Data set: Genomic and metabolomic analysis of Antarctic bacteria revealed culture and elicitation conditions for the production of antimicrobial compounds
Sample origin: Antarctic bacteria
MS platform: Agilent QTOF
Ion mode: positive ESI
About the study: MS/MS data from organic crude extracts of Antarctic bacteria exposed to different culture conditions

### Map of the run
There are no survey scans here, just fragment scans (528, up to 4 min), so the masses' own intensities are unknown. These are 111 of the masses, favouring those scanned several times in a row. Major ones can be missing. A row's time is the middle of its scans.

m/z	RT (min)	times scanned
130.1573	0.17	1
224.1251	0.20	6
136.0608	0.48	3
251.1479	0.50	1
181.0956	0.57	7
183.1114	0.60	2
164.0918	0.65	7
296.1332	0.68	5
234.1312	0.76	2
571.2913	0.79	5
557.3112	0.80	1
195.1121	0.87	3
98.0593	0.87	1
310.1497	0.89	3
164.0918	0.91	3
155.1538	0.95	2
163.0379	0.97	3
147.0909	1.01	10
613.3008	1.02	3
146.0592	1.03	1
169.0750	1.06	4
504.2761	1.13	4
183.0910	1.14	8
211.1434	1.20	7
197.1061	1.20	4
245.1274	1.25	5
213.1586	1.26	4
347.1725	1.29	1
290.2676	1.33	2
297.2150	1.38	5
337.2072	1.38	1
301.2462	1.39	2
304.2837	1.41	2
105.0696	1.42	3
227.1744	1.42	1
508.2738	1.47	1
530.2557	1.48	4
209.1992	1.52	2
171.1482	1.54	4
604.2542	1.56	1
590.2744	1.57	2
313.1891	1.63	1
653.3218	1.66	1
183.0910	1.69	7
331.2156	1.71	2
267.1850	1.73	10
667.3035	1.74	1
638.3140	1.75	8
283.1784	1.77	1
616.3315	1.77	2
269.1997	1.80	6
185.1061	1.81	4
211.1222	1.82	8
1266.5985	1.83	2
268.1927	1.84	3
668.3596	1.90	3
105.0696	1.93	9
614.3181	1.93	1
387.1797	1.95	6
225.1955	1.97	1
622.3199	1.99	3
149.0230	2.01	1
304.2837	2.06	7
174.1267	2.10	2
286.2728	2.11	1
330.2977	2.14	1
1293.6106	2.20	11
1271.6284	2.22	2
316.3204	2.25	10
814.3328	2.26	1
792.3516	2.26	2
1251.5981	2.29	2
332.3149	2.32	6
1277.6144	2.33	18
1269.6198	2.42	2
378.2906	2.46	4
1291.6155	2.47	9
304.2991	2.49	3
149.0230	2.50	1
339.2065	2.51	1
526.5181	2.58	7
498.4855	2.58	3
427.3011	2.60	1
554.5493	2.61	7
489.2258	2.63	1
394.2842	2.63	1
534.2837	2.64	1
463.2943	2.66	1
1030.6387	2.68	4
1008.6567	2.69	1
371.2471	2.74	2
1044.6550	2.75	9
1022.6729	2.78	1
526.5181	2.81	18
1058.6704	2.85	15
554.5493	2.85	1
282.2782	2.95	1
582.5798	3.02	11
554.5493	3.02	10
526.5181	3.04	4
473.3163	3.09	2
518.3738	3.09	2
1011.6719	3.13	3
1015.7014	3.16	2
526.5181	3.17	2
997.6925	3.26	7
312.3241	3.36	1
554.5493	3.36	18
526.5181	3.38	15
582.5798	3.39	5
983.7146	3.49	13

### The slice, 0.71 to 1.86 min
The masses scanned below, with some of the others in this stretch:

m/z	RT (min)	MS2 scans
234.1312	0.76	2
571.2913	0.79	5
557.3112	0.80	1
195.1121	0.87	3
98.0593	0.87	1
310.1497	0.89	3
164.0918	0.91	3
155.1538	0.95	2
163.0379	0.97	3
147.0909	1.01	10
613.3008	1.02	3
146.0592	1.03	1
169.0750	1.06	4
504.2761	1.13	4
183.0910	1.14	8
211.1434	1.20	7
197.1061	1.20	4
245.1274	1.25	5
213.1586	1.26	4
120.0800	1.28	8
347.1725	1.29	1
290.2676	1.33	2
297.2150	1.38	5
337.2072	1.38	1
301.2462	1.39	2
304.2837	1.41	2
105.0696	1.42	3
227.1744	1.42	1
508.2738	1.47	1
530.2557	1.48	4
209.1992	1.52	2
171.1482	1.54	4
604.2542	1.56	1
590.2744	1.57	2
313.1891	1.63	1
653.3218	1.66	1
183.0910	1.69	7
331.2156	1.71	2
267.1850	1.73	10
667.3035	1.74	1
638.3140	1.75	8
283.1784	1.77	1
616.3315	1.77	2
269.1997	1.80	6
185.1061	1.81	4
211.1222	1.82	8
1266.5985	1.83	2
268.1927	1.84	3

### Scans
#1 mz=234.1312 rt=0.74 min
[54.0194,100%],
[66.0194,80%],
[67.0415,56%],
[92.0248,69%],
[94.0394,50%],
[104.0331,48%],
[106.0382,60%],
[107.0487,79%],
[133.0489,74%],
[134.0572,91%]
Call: By mass alone: 104.0331 C3H6NO3+. No formula scored well. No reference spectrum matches.

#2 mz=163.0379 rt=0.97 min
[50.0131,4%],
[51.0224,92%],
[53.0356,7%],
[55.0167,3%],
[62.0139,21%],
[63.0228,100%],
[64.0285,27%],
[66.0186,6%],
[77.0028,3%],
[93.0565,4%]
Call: Ion formula probably C9H7O3+.
Peaks: 51.0224 C4H3+; 63.0228 C5H3+

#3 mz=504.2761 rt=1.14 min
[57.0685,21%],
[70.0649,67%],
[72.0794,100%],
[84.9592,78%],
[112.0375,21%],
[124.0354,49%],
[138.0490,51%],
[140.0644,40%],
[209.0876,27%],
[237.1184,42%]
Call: By mass alone: 72.0794 C4H10N+, 70.0649 C4H8N+, 57.0685 C4H9+. Commonly read as 70.0649 (proline immonium), though other structures fit. No formula scored well. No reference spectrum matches.

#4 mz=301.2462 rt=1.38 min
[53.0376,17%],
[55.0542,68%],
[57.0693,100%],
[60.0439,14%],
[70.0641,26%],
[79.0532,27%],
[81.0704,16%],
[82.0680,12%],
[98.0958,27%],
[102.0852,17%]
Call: By mass alone: 98.0958 C6H12N+, 81.0704 C6H9+, 70.0641 C4H8N+, 60.0439 C2H6NO+, 57.0693 C4H9+, 55.0542 C4H7+. Commonly read as 70.0641 (proline immonium), though other structures fit. Tentative formulas, best first: C16H33N2O3+, score 0.35. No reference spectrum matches.

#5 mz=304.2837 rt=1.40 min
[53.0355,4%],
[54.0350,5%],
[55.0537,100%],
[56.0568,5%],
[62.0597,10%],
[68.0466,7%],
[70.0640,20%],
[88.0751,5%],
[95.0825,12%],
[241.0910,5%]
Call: Ion formula probably C17H38NO3+.
Candidates for C17H34O3 [M+NH4]+, with the chance of each: 5% methyl 9-hydroxyhexadecanoate, CCCCCCCC(O)CCCCCCCC(=O)OC; 5% 8-hydroxyheptadecanoic acid, CCCCCCCCCC(O)CCCCCCC(=O)O; 4% 12-hydroxyheptadecanoic acid, CCCCCC(O)CCCCCCCCCCC(=O)O; 4% methyl 11-hydroxyhexadecanoate, CCCCCC(O)CCCCCCCCCC(=O)OC; 82% not listed
Peaks: 54.0350 C3H4N+; 55.0537 C4H7+; 62.0597 C2H8NO+; 70.0640 C4H8N+; 88.0751 C4H10NO+

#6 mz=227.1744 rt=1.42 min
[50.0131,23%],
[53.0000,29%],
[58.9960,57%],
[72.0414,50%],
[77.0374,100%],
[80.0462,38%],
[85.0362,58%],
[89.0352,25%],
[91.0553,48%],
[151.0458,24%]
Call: Ion formula probably C12H23N2O2+. A better scan would help confirm this. Some main peaks are unassigned, so the spectrum may be mixed.

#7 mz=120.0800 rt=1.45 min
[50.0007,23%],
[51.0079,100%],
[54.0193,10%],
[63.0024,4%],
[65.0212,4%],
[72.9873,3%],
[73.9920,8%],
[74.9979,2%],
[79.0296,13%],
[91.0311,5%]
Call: Ion formula probably C8H10N+. A better scan would help confirm this. Some main peaks are unassigned, so the spectrum may be mixed.

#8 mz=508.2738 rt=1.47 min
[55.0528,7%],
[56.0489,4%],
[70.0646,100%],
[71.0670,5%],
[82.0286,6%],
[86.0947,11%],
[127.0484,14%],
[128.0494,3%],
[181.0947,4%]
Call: By mass alone: 86.0947 C5H12N+, 82.0286 C4H4NO+, 70.0646 C4H8N+, 55.0528 C4H7+. Commonly read as 70.0646 (proline immonium), though other structures fit. No formula scored well. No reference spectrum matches.

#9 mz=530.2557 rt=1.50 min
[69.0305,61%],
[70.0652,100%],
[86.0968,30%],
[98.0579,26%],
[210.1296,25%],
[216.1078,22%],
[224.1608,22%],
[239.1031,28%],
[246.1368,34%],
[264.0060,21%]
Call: By mass alone: 86.0968 C5H12N+, 70.0652 C4H8N+. Commonly read as 86.0968 (leucine or isoleucine immonium), 70.0652 (proline immonium), though other structures fit. No formula scored well. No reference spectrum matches.

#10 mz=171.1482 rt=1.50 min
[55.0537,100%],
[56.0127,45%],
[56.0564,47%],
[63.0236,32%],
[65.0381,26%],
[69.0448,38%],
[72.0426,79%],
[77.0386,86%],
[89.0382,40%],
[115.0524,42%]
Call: C9H19N2O+; most likely C9H18N2O as [M+H]+. No structure assigned. A better scan would help confirm this.
Peaks: 55.0537 C4H7+; 56.0127 C2H2NO+; 63.0236 C5H3+; 65.0381 C5H5+; 69.0448 C3H5N2+; 72.0426 C3H6NO+; 77.0386 C6H5+; 89.0382 C7H5+

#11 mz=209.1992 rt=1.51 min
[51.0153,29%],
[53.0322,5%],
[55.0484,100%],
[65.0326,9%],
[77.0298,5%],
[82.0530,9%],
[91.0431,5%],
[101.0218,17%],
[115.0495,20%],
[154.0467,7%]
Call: Ion formula probably C13H25N2+. A better scan would help confirm this. Some main peaks are unassigned, so the spectrum may be mixed.

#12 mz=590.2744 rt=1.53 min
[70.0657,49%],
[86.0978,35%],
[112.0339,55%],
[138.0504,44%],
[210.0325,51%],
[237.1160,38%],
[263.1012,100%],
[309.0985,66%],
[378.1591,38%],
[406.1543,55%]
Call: By mass alone: 86.0978 C5H12N+, 70.0657 C4H8N+. Commonly read as 86.0978 (leucine or isoleucine immonium), 70.0657 (proline immonium), though other structures fit. No formula scored well. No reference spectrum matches.

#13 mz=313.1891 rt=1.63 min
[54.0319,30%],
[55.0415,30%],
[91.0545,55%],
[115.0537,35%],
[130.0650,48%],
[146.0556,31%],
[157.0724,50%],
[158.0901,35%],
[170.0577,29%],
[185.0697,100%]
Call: Ion formula probably C19H25N2O2+. A better scan would help confirm this.
Peaks: 91.0545 C7H7+; 115.0537 C9H7+; 130.0650 C9H8N+; 185.0697 C11H9N2O+

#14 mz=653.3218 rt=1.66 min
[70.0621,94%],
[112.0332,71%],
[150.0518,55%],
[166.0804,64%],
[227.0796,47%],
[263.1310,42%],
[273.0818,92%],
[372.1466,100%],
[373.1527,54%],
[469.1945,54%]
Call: Tentatively Cc1ccc(C(=O)NC2C(=O)NC(C(C)C)C(=O)N3CCCC3C(=O)N(C)CC(=O)N(C)C(C(C)C)C(=O)OC2C)c(N)c1O or a related isomer (C31H46N6O8, [M+Na]+). A better scan would help confirm this.

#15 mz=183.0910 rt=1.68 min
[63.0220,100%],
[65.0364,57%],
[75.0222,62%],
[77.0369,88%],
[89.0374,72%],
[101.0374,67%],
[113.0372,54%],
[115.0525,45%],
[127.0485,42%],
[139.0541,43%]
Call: Tentatively Harman, Cc1nccc2c1[nH]c1ccccc12 (C12H10N2, [M+H]+).
Candidates for C12H10N2 [M+H]+, with the chance of each: 51% Harman, Cc1nccc2c1[nH]c1ccccc12; 3% Marinoquinoline A, Cc1nc2ccccc2c2cc[nH]c12; 46% not listed
Peaks: 63.0220 C5H3+; 77.0369 C6H5+; 89.0374 C7H5+; 101.0374 C8H5+; 113.0372 C9H5+; 115.0525 C9H7+; 139.0541 C11H7+

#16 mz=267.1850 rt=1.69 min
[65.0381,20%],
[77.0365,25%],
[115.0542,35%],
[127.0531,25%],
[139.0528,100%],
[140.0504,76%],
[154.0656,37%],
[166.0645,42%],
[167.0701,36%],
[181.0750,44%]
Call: Reads as calcium adduct ion (CaC14H29NO+).

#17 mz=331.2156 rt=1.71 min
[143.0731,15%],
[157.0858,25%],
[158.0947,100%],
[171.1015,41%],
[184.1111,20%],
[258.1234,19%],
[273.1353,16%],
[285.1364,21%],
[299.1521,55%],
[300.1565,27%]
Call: Tentatively CN1C(=CC2=[N+](C)c3ccccc3C2(C)C)C(C)(C)c2ccccc21 (C23H27N2, [M]+). Some main peaks are unassigned, so the spectrum may be mixed.

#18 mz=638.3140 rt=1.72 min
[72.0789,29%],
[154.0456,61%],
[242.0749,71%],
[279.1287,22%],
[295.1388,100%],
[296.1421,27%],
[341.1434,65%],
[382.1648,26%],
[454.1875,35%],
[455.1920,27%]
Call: No formula scored well. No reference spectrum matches.

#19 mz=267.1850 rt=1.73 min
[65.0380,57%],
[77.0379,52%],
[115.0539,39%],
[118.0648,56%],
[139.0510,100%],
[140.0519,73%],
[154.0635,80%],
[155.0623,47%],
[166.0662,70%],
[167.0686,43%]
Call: Reads as calcium adduct ion (CaC14H29NO+).

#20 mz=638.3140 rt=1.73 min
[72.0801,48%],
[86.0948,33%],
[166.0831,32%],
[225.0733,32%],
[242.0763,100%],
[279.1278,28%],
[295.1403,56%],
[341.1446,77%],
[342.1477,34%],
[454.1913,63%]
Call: By mass alone: 86.0948 C5H12N+, 72.0801 C4H10N+. Commonly read as 86.0948 (leucine or isoleucine immonium), though other structures fit. Tentative formulas, best first: C32H48NO12+, score 0.20. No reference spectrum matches.

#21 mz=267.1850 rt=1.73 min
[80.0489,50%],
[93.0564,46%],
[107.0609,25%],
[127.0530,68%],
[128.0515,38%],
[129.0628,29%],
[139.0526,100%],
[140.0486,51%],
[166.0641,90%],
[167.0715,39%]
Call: Composition C18H23N2+; not identified further. A better scan would help confirm this.
Peaks: 80.0489 C5H6N+; 107.0609 C6H7N2+; 127.0530 C10H7+; 139.0526 C11H7+; 140.0486 C10H6N+; 166.0641 C12H8N+

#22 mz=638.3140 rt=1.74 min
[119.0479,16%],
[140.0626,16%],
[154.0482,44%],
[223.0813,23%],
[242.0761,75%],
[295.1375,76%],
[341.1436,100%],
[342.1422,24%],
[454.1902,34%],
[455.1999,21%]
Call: Tentative formulas, best first: C32H48NO12+, score 0.15. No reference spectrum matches.

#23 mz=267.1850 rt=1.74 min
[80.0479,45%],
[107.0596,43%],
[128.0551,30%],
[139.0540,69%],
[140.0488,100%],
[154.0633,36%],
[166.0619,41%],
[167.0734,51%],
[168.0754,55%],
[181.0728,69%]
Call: Reads as calcium adduct ion (CaC14H29NO+).

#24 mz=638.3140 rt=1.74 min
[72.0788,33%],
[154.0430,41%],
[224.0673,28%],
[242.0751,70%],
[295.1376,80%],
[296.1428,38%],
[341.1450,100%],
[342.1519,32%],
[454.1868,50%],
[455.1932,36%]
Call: No formula scored well. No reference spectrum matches.

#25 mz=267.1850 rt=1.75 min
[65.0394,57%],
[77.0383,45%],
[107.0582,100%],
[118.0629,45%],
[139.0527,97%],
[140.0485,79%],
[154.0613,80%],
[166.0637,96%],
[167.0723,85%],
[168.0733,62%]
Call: Ion formula probably C18H23N2+. Some main peaks are unassigned, so the spectrum may be mixed.

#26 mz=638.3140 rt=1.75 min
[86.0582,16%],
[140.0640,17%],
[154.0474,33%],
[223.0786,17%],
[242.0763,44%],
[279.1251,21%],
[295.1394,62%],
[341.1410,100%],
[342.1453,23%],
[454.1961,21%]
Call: By mass alone: 86.0582 C4H8NO+. No formula scored well. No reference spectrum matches.

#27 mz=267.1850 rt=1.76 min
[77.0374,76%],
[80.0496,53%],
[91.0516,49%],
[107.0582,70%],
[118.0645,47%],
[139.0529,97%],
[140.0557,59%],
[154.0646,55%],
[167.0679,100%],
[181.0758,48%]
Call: Composition C18H23N2+; not identified further. A better scan would help confirm this. Some main peaks are unassigned, so the spectrum may be mixed.

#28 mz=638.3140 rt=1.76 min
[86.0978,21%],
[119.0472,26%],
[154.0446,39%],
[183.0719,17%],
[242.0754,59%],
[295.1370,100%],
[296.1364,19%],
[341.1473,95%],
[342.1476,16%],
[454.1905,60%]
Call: By mass alone: 86.0978 C5H12N+. Commonly read as 86.0978 (leucine or isoleucine immonium), though other structures fit. No formula scored well. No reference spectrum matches.

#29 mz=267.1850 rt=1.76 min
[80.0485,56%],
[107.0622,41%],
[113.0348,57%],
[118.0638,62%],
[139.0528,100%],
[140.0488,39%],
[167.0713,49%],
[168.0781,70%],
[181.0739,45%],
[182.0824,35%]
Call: C18H23N2+; most likely C18H22N2 as [M+H]+. No structure assigned. A better scan would help confirm this.
Peaks: 80.0485 C5H6N+; 118.0638 C8H8N+; 139.0528 C11H7+; 140.0488 C10H6N+; 181.0739 C12H9N2+

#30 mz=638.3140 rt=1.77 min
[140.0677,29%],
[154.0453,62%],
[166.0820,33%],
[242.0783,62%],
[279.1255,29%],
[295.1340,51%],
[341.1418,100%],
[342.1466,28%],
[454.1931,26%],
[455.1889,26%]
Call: No formula scored well. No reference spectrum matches.

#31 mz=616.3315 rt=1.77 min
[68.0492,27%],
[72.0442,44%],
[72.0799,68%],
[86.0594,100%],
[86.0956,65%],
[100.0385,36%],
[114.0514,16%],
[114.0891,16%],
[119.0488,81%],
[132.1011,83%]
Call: By mass alone: 86.0956 C5H12N+, 86.0594 C4H8NO+, 72.0799 C4H10N+, 72.0442 C3H6NO+. Commonly read as 86.0956 (leucine or isoleucine immonium), though other structures fit. No formula scored well. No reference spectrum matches.

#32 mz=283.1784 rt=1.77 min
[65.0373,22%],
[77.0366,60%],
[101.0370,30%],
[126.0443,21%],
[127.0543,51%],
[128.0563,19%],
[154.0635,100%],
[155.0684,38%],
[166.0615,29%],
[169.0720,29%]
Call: Ion formula probably C18H23N2O+. Some main peaks are unassigned, so the spectrum may be mixed.

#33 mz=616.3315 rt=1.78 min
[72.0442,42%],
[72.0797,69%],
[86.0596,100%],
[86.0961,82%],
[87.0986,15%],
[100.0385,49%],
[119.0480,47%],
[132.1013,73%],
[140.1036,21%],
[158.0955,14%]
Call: By mass alone: 86.0961 C5H12N+, 86.0596 C4H8NO+, 72.0797 C4H10N+, 72.0442 C3H6NO+. Commonly read as 86.0961 (leucine or isoleucine immonium), though other structures fit. No formula scored well. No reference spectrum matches.

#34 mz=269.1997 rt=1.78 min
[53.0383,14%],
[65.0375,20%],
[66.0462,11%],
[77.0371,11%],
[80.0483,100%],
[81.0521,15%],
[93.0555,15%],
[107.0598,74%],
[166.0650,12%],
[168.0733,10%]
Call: [M+H]+ of C18H24N2, probably 6PPD, CC(C)CC(C)Nc1ccc(Nc2ccccc2)cc1. Class: Organonitrogen compounds.
Candidates for C18H24N2 [M+H]+, with the chance of each: 87% 6PPD, CC(C)CC(C)Nc1ccc(Nc2ccccc2)cc1; 4% 4-N-hexan-2-yl-1-N-phenylbenzene-1,4-diamine, CCCCC(C)Nc1ccc(Nc2ccccc2)cc1; 9% not listed
Peaks: 53.0383 C4H5+; 65.0375 C5H5+; 77.0371 C6H5+ phenyl; 80.0483 C5H6N+; 107.0598 C6H7N2+

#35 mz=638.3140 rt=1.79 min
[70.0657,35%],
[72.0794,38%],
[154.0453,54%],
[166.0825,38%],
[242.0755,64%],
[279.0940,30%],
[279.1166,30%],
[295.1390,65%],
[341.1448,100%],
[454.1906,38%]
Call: By mass alone: 72.0794 C4H10N+, 70.0657 C4H8N+. Commonly read as 70.0657 (proline immonium), though other structures fit. No formula scored well. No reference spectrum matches.

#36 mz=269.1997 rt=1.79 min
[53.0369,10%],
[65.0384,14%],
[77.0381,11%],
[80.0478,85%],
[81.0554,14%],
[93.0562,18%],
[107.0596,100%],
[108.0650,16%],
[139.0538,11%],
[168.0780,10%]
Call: [M+H]+ of C18H24N2, probably 6PPD, CC(C)CC(C)Nc1ccc(Nc2ccccc2)cc1. Class: Organonitrogen compounds.
Candidates for C18H24N2 [M+H]+, with the chance of each: 86% 6PPD, CC(C)CC(C)Nc1ccc(Nc2ccccc2)cc1; 4% 4-N-hexan-2-yl-1-N-phenylbenzene-1,4-diamine, CCCCC(C)Nc1ccc(Nc2ccccc2)cc1; 10% not listed
Peaks: 53.0369 C4H5+; 65.0384 C5H5+; 77.0381 C6H5+ phenyl; 80.0478 C5H6N+; 107.0596 C6H7N2+; 139.0538 C11H7+

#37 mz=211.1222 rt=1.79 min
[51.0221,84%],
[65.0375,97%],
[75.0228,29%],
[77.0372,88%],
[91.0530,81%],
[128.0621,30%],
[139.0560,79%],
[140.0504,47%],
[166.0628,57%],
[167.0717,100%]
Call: C14H15N2+; most likely C14H14N2 as [M+H]+. No structure assigned.
Candidates for C14H14N2 [M+H]+, with the chance of each: 7% N,N-diphenylaziridin-1-amine, c1ccc(N(c2ccccc2)N2CC2)cc1; 5% 2-ethenyl-1,1-diphenylhydrazine, C=CNN(c1ccccc1)c1ccccc1; 88% not listed
Peaks: 51.0221 C4H3+; 65.0375 C5H5+; 77.0372 C6H5+; 91.0530 C7H7+; 140.0504 C10H6N+

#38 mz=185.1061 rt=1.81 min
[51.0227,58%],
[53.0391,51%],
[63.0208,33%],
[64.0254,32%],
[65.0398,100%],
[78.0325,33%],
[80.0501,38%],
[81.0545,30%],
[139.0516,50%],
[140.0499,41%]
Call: C12H13N2+; most likely C12H12N2 as [M+H]+. No structure assigned.
Peaks: 51.0227 C4H3+; 53.0391 C4H5+; 65.0398 C5H5+; 78.0325 C5H4N+; 80.0501 C5H6N+; 140.0499 C10H6N+

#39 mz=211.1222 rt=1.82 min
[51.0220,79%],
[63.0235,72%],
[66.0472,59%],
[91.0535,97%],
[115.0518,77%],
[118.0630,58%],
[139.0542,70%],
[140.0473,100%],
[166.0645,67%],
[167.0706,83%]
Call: Composition C14H15N2+; not identified further. A better scan would help confirm this. Some main peaks are unassigned, so the spectrum may be mixed.

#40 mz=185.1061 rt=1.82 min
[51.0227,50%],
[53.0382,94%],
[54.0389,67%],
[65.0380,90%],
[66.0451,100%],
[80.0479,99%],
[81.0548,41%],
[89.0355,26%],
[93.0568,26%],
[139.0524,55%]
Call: C12H13N2+; most likely C12H12N2 as [M+H]+. No structure assigned.
Peaks: 51.0227 C4H3+; 53.0382 C4H5+; 65.0380 C5H5+; 80.0479 C5H6N+; 139.0524 C11H7+

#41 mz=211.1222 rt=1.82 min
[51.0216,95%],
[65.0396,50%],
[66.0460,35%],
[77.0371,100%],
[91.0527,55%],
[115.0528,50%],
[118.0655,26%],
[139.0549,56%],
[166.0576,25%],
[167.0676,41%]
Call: C14H15N2+; most likely C14H14N2 as [M+H]+. No structure assigned.
Candidates for C14H14N2 [M+H]+, with the chance of each: 7% N,N-diphenylaziridin-1-amine, c1ccc(N(c2ccccc2)N2CC2)cc1; 5% 2-ethenyl-1,1-diphenylhydrazine, C=CNN(c1ccccc1)c1ccccc1; 88% not listed
Peaks: 51.0216 C4H3+; 65.0396 C5H5+; 77.0371 C6H5+; 91.0527 C7H7+; 115.0528 C9H7+; 118.0655 C8H8N+; 139.0549 C11H7+

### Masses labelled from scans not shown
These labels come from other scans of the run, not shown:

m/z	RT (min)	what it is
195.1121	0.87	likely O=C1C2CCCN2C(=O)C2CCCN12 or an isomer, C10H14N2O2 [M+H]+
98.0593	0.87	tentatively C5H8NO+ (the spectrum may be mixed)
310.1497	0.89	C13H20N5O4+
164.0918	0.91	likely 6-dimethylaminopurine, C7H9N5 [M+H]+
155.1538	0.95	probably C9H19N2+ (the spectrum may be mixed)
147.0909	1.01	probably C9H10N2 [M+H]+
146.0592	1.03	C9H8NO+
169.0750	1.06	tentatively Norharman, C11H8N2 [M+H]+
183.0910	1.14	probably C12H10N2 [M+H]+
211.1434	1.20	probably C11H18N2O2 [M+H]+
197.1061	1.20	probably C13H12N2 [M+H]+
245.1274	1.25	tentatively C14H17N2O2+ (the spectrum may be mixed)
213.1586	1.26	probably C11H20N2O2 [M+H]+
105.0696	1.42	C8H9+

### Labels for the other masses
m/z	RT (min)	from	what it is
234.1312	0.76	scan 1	unknown
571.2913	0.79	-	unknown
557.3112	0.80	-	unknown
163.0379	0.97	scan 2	tentatively C9H7O3+
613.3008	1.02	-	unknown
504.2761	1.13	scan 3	unknown
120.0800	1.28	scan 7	tentatively C8H10N+ (the spectrum may be mixed)
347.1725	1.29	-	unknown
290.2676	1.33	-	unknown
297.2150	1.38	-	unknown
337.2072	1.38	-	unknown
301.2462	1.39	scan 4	unknown
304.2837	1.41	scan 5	tentatively C17H38NO3+
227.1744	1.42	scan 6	tentatively C12H23N2O2+ (the spectrum may be mixed)
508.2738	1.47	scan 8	unknown
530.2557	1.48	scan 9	unknown
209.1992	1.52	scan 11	tentatively C13H25N2+ (the spectrum may be mixed)
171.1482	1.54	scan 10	probably C9H18N2O [M+H]+
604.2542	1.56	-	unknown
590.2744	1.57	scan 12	unknown
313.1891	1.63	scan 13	tentatively C19H25N2O2+
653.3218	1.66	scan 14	tentatively Cc1ccc(C(=O)NC2C(=O)NC(C(C)C)C(=O)N3CCCC3C(=O)N(C)CC(=O)N(C)C(C(C)C)C(=O)OC2C)c(N)c1O or an isomer, C31H46N6O8 [M+Na]+
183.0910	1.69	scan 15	tentatively Harman, C12H10N2 [M+H]+
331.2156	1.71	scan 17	tentatively CN1C(=CC2=[N+](C)c3ccccc3C2(C)C)C(C)(C)c2ccccc21, C23H27N2 [M]+ (the spectrum may be mixed), usually a lab contaminant
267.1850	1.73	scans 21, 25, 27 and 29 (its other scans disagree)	probably C18H22N2 [M+H]+
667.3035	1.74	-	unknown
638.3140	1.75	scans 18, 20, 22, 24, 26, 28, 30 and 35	unknown
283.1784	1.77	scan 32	tentatively C18H23N2O+ (the spectrum may be mixed)
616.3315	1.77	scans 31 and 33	unknown
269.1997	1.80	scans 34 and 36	likely 6PPD, C18H24N2 [M+H]+, usually a lab contaminant
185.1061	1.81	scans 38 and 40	probably C12H12N2 [M+H]+
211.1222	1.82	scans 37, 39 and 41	probably C14H14N2 [M+H]+
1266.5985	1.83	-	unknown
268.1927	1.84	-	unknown